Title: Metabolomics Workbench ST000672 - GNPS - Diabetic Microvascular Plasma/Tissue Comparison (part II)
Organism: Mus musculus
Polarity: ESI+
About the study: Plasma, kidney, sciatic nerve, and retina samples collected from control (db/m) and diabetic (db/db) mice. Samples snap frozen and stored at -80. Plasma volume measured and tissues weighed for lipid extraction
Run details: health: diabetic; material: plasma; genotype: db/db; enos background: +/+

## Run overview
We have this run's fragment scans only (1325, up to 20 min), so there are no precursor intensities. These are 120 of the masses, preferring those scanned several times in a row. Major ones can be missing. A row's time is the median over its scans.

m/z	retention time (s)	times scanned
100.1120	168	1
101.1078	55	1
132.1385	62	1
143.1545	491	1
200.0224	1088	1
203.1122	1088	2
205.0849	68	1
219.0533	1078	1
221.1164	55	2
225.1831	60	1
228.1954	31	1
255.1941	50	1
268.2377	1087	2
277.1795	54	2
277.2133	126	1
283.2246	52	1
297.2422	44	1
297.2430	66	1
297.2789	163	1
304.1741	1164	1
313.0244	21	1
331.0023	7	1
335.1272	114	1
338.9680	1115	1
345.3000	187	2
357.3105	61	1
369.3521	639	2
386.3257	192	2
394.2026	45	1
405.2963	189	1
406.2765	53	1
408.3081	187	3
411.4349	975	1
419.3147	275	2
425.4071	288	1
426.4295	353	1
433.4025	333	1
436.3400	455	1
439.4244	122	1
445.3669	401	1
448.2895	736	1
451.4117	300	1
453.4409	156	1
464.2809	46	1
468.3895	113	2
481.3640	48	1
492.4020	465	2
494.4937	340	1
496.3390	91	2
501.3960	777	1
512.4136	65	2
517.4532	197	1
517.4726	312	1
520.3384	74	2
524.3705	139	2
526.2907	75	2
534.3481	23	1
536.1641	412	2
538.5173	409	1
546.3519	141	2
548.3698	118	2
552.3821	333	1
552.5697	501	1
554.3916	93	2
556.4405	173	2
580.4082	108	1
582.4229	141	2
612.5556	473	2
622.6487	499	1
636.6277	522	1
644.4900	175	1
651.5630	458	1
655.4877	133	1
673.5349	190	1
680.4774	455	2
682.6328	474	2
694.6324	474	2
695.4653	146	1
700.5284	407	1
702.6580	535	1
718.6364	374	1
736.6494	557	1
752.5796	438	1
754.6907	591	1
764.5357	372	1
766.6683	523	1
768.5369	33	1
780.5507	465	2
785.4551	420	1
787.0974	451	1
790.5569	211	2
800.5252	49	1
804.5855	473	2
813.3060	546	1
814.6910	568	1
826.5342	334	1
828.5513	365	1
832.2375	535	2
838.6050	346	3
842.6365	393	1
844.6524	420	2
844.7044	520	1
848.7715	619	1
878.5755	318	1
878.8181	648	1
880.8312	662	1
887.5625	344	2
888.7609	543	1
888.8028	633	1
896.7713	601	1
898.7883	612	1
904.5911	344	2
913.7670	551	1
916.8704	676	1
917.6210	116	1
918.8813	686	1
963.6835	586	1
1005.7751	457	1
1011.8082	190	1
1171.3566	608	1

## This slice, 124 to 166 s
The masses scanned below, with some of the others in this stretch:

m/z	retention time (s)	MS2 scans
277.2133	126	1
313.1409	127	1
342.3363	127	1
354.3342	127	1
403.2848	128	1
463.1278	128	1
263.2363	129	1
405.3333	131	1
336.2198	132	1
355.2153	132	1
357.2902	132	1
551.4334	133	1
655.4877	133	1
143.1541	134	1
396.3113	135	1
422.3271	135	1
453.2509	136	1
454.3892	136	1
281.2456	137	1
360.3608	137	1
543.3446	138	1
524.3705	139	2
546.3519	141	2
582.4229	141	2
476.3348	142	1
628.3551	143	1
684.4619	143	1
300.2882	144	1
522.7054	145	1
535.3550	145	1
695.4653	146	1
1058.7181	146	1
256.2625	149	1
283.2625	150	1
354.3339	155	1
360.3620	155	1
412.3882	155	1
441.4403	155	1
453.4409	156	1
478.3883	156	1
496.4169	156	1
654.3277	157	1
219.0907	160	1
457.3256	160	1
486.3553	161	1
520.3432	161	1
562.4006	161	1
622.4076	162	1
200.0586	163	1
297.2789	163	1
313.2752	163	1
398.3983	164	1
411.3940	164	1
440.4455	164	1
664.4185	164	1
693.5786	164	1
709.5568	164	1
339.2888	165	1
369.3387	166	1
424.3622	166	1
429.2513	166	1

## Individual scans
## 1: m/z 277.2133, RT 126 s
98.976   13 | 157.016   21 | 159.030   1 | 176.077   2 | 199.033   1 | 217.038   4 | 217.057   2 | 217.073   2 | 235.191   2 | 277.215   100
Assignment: The ion is C16H30NaO2+. This ion alone may not settle the call.

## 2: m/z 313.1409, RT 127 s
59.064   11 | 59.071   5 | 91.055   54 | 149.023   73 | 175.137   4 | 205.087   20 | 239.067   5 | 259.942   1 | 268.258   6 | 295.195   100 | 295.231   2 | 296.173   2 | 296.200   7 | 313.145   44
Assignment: Best ion formula, uncertain: C19H21O4+. This scan alone may not settle the call.
Assigned peaks: 91.055 C7H7+ | 149.023 C8H5O3+ | 205.087 C12H13O3+ | 313.145 precursor

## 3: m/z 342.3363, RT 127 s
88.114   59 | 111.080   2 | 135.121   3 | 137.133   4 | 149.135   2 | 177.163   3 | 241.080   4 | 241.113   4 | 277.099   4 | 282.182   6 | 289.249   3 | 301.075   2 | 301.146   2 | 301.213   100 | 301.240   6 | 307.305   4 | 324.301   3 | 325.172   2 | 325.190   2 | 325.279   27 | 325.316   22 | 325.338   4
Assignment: Best ion formula, uncertain: C21H44NO2+.

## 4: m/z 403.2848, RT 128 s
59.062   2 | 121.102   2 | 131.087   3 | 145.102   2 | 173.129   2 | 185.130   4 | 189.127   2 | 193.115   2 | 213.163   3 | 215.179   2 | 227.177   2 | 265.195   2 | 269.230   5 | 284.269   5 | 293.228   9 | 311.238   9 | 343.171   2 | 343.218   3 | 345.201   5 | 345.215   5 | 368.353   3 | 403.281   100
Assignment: Best ion formula, uncertain: C25H39O4+.

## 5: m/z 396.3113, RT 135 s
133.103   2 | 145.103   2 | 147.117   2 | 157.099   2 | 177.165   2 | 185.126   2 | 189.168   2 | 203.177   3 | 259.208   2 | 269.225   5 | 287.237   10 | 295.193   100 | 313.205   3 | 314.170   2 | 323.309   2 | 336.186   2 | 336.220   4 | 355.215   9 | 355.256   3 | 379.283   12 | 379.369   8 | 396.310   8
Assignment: A weak lead: MG 20:4, C23H38O4, [M+NH4]+.
Assigned peaks: 269.225 C20H29+ | 287.237 C20H31O+ | 295.193 C17H27O4+ | 379.283 C23H39O4+ | 396.310 precursor

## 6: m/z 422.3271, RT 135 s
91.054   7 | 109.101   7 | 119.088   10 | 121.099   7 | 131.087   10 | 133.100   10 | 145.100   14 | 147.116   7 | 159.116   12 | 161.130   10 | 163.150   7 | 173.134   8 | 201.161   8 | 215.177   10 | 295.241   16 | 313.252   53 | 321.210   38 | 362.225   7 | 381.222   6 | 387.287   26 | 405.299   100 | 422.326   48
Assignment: Ion C25H44NO4+, likely [M+NH4]+ of C25H40O4; structure open.
Assigned peaks: 91.054 C7H7+ | 109.101 C8H13+ | 131.087 C10H11+ | 147.116 C11H15+ | 159.116 C12H15+ | 163.150 C12H19+ | 173.134 C13H17+ | 295.241 C22H31+ | 313.252 C22H33O+ | 387.287 C25H39O3+ | 405.299 C25H41O4+ | 422.326 precursor

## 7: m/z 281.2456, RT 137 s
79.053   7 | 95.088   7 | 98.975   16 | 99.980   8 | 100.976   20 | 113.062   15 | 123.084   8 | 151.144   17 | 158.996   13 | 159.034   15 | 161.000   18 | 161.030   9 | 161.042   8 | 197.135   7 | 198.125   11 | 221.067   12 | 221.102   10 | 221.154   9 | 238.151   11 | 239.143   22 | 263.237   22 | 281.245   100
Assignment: Losses from the precursor: H2O to 263.237.

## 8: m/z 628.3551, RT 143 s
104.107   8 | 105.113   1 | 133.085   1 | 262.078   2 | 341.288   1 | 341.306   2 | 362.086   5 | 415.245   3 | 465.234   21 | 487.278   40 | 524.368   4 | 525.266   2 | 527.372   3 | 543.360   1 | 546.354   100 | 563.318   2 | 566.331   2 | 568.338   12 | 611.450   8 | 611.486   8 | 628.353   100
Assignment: Losses from the precursor: C2H4O2 to 568.338. By mass alone: 104.107 C5H14NO+.

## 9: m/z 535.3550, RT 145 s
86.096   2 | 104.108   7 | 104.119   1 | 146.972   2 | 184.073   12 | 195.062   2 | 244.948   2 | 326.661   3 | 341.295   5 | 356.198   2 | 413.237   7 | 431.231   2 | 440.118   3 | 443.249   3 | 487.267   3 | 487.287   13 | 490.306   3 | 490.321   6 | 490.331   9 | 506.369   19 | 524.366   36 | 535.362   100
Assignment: By mass alone: 104.108 C5H14NO+, 86.096 C5H12N+.

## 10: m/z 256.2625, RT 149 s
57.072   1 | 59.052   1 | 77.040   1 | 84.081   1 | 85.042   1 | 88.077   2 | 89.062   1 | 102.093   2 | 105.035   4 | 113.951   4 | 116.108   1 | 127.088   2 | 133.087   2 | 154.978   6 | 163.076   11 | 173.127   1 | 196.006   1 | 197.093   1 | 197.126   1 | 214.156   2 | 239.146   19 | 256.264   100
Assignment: Best ion formula, uncertain: C16H34NO+.

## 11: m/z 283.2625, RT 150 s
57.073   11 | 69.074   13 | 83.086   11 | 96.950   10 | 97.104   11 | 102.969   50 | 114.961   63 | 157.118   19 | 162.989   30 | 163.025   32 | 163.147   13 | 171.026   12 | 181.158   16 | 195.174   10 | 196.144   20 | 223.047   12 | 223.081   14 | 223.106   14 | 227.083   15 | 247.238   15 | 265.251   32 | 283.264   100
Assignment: Best ion formula, uncertain: C18H35O2+.

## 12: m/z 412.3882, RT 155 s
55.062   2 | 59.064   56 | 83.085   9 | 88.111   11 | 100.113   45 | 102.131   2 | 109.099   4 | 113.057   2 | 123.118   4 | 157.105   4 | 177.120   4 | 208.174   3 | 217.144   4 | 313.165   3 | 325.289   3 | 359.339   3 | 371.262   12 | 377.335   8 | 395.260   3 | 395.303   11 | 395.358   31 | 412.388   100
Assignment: By mass alone: 123.118 C9H15+, 100.113 C6H14N+, 88.111 C5H14N+, 83.085 C6H11+.

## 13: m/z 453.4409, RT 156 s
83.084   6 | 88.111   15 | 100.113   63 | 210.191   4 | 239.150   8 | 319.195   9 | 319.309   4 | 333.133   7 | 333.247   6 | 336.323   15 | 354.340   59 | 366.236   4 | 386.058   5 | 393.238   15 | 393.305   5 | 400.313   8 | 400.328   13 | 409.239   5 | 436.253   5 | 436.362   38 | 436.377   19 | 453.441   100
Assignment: By mass alone: 100.113 C6H14N+, 88.111 C5H14N+.

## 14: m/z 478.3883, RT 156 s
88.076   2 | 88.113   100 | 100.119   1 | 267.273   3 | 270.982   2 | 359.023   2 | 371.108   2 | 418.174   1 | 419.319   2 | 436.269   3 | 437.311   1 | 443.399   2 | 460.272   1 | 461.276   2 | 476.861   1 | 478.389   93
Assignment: The ion is C29H52NO4+. This scan alone may not settle the call.
Assigned peaks: 88.113 C5H14N+ | 478.389 precursor

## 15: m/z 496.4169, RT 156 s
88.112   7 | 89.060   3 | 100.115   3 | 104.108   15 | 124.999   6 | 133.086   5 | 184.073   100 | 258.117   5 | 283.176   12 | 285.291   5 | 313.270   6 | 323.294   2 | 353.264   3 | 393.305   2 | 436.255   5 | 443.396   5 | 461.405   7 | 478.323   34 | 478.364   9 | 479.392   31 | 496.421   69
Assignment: Losses from the precursor: NH3 to 479.392. By mass alone: 104.108 C5H14NO+, 88.112 C5H14N+.

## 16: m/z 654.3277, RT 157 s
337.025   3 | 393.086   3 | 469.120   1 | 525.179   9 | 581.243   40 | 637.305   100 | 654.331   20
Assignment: Best ion formula, uncertain: C33H54NO8P2+.
Assigned peaks: 525.179 C25H35O8P2+ | 581.243 C29H43O8P2+ | 637.305 C33H51O8P2+ | 654.331 precursor
Chance of each structure for C33H50O8P2 [M+NH4]+: CC(C)(C)c1ccc(OP2(=O)OCC3(CO2)COP(=O)(Oc2ccc(C(C)(C)C)cc2C(C)(C)C)OC3)c(C(C)(C)C)c1 (0.38) | other (0.62)

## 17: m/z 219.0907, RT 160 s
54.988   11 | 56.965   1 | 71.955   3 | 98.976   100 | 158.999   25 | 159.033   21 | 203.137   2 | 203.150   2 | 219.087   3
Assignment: Likely metal adduct ion.

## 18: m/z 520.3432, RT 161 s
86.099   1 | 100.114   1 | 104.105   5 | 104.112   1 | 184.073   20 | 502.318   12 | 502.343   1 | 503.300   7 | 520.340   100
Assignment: A weak lead: LPC 18:2, C26H50NO7P, [M+H]+.

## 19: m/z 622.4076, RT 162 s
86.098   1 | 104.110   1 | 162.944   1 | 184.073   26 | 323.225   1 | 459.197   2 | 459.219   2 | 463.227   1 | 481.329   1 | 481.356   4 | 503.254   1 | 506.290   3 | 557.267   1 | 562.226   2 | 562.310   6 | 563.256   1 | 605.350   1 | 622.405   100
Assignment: Ion C31H61NO9P+, likely [M+H]+ of C31H60NO9P; structure open.
Assigned peaks: 184.073 C5H15NO4P+ | 481.356 C28H49O6+ | 506.290 C24H45NO8P+ | 622.405 precursor

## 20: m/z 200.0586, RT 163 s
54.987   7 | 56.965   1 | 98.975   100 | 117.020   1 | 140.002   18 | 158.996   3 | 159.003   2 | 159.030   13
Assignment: Likely calcium adduct ion: CaC7H14NO3+.

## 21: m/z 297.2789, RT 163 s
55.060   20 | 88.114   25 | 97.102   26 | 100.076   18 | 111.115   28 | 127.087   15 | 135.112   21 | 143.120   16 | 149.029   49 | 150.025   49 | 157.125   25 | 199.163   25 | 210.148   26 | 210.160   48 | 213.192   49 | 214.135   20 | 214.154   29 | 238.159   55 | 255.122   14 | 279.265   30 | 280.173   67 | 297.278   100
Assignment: Best ion formula, uncertain: C19H37O2+.

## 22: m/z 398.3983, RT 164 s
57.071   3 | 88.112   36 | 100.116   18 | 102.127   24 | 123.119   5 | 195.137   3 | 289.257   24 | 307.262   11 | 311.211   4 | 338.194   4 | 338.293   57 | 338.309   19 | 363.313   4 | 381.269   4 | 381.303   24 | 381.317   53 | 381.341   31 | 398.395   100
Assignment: By mass alone: 102.127 C6H16N+, 88.112 C5H14N+, 57.071 C4H9+.

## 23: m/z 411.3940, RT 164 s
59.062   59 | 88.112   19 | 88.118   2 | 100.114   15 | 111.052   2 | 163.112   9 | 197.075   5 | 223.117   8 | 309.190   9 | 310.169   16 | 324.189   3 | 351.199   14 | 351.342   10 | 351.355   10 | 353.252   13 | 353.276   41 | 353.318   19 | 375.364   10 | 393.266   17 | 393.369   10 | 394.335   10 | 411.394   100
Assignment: Best ion formula, uncertain: C25H51N2O2+. This ion alone may not settle the call.

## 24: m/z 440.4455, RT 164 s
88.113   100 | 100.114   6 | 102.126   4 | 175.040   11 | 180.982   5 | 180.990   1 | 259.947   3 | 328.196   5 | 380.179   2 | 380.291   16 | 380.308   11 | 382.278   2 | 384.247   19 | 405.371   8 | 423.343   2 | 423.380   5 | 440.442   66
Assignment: By mass alone: 88.113 C5H14N+. Tentative formulas, best first: C28H58NO2+ 0.09.

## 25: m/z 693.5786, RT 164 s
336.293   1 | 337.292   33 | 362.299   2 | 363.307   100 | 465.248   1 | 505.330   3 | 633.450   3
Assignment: Tentative formulas, best first: C39H82O7P+ 0.27; C46H77O4+ 0.09.

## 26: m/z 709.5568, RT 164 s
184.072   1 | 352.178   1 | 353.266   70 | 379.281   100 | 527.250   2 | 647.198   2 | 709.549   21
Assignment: Tentative formulas, best first: C40H78NaO8+ 0.20.

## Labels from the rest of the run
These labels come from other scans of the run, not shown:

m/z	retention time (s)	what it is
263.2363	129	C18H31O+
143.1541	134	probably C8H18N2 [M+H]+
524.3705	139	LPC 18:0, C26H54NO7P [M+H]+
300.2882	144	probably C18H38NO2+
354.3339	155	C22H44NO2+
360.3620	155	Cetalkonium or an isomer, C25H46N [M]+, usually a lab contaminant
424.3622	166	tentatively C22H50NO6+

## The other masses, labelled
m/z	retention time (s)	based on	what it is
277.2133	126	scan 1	probably C16H30NaO2+
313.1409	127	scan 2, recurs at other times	tentatively C19H21O4+ (perhaps background, or a peak's tail)
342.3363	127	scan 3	tentatively C21H44NO2+
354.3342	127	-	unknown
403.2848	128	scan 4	tentatively C25H39O4+
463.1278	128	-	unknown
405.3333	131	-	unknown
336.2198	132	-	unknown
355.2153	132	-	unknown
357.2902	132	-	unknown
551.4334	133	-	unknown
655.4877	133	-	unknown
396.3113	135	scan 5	tentatively MG 20:4, C23H38O4 [M+NH4]+
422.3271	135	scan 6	probably C25H40O4 [M+NH4]+
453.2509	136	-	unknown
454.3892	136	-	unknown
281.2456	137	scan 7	unknown
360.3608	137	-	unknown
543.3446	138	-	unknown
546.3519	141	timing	probably [M+Na]+ of the molecule that gives 524.3705 (LPC 18:0)
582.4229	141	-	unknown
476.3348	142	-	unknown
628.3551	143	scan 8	unknown
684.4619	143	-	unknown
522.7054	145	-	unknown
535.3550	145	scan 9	unknown
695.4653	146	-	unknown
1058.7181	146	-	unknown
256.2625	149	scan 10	tentatively C16H34NO+
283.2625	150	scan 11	tentatively C18H35O2+
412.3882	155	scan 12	unknown
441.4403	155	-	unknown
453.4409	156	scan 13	unknown
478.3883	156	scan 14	probably C29H52NO4+
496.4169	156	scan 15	unknown
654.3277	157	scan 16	tentatively C33H54NO8P2+
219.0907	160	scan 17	probably a metal adduct ion
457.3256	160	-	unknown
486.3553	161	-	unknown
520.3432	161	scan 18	tentatively LPC 18:2, C26H50NO7P [M+H]+
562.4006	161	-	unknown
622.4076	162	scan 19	probably C31H60NO9P [M+H]+
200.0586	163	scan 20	probably a calcium adduct ion
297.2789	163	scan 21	tentatively C19H37O2+
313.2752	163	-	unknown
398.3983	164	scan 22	unknown
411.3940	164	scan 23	tentatively C25H51N2O2+
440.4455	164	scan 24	unknown
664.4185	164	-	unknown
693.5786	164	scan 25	unknown
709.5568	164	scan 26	unknown
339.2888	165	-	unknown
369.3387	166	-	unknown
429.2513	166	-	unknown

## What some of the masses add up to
- At 139 s, 2 masses probably come from one molecule, LPC 18:0 (C26H54NO7P): 524.3705 [M+H]+ and 546.3519 [M+Na]+.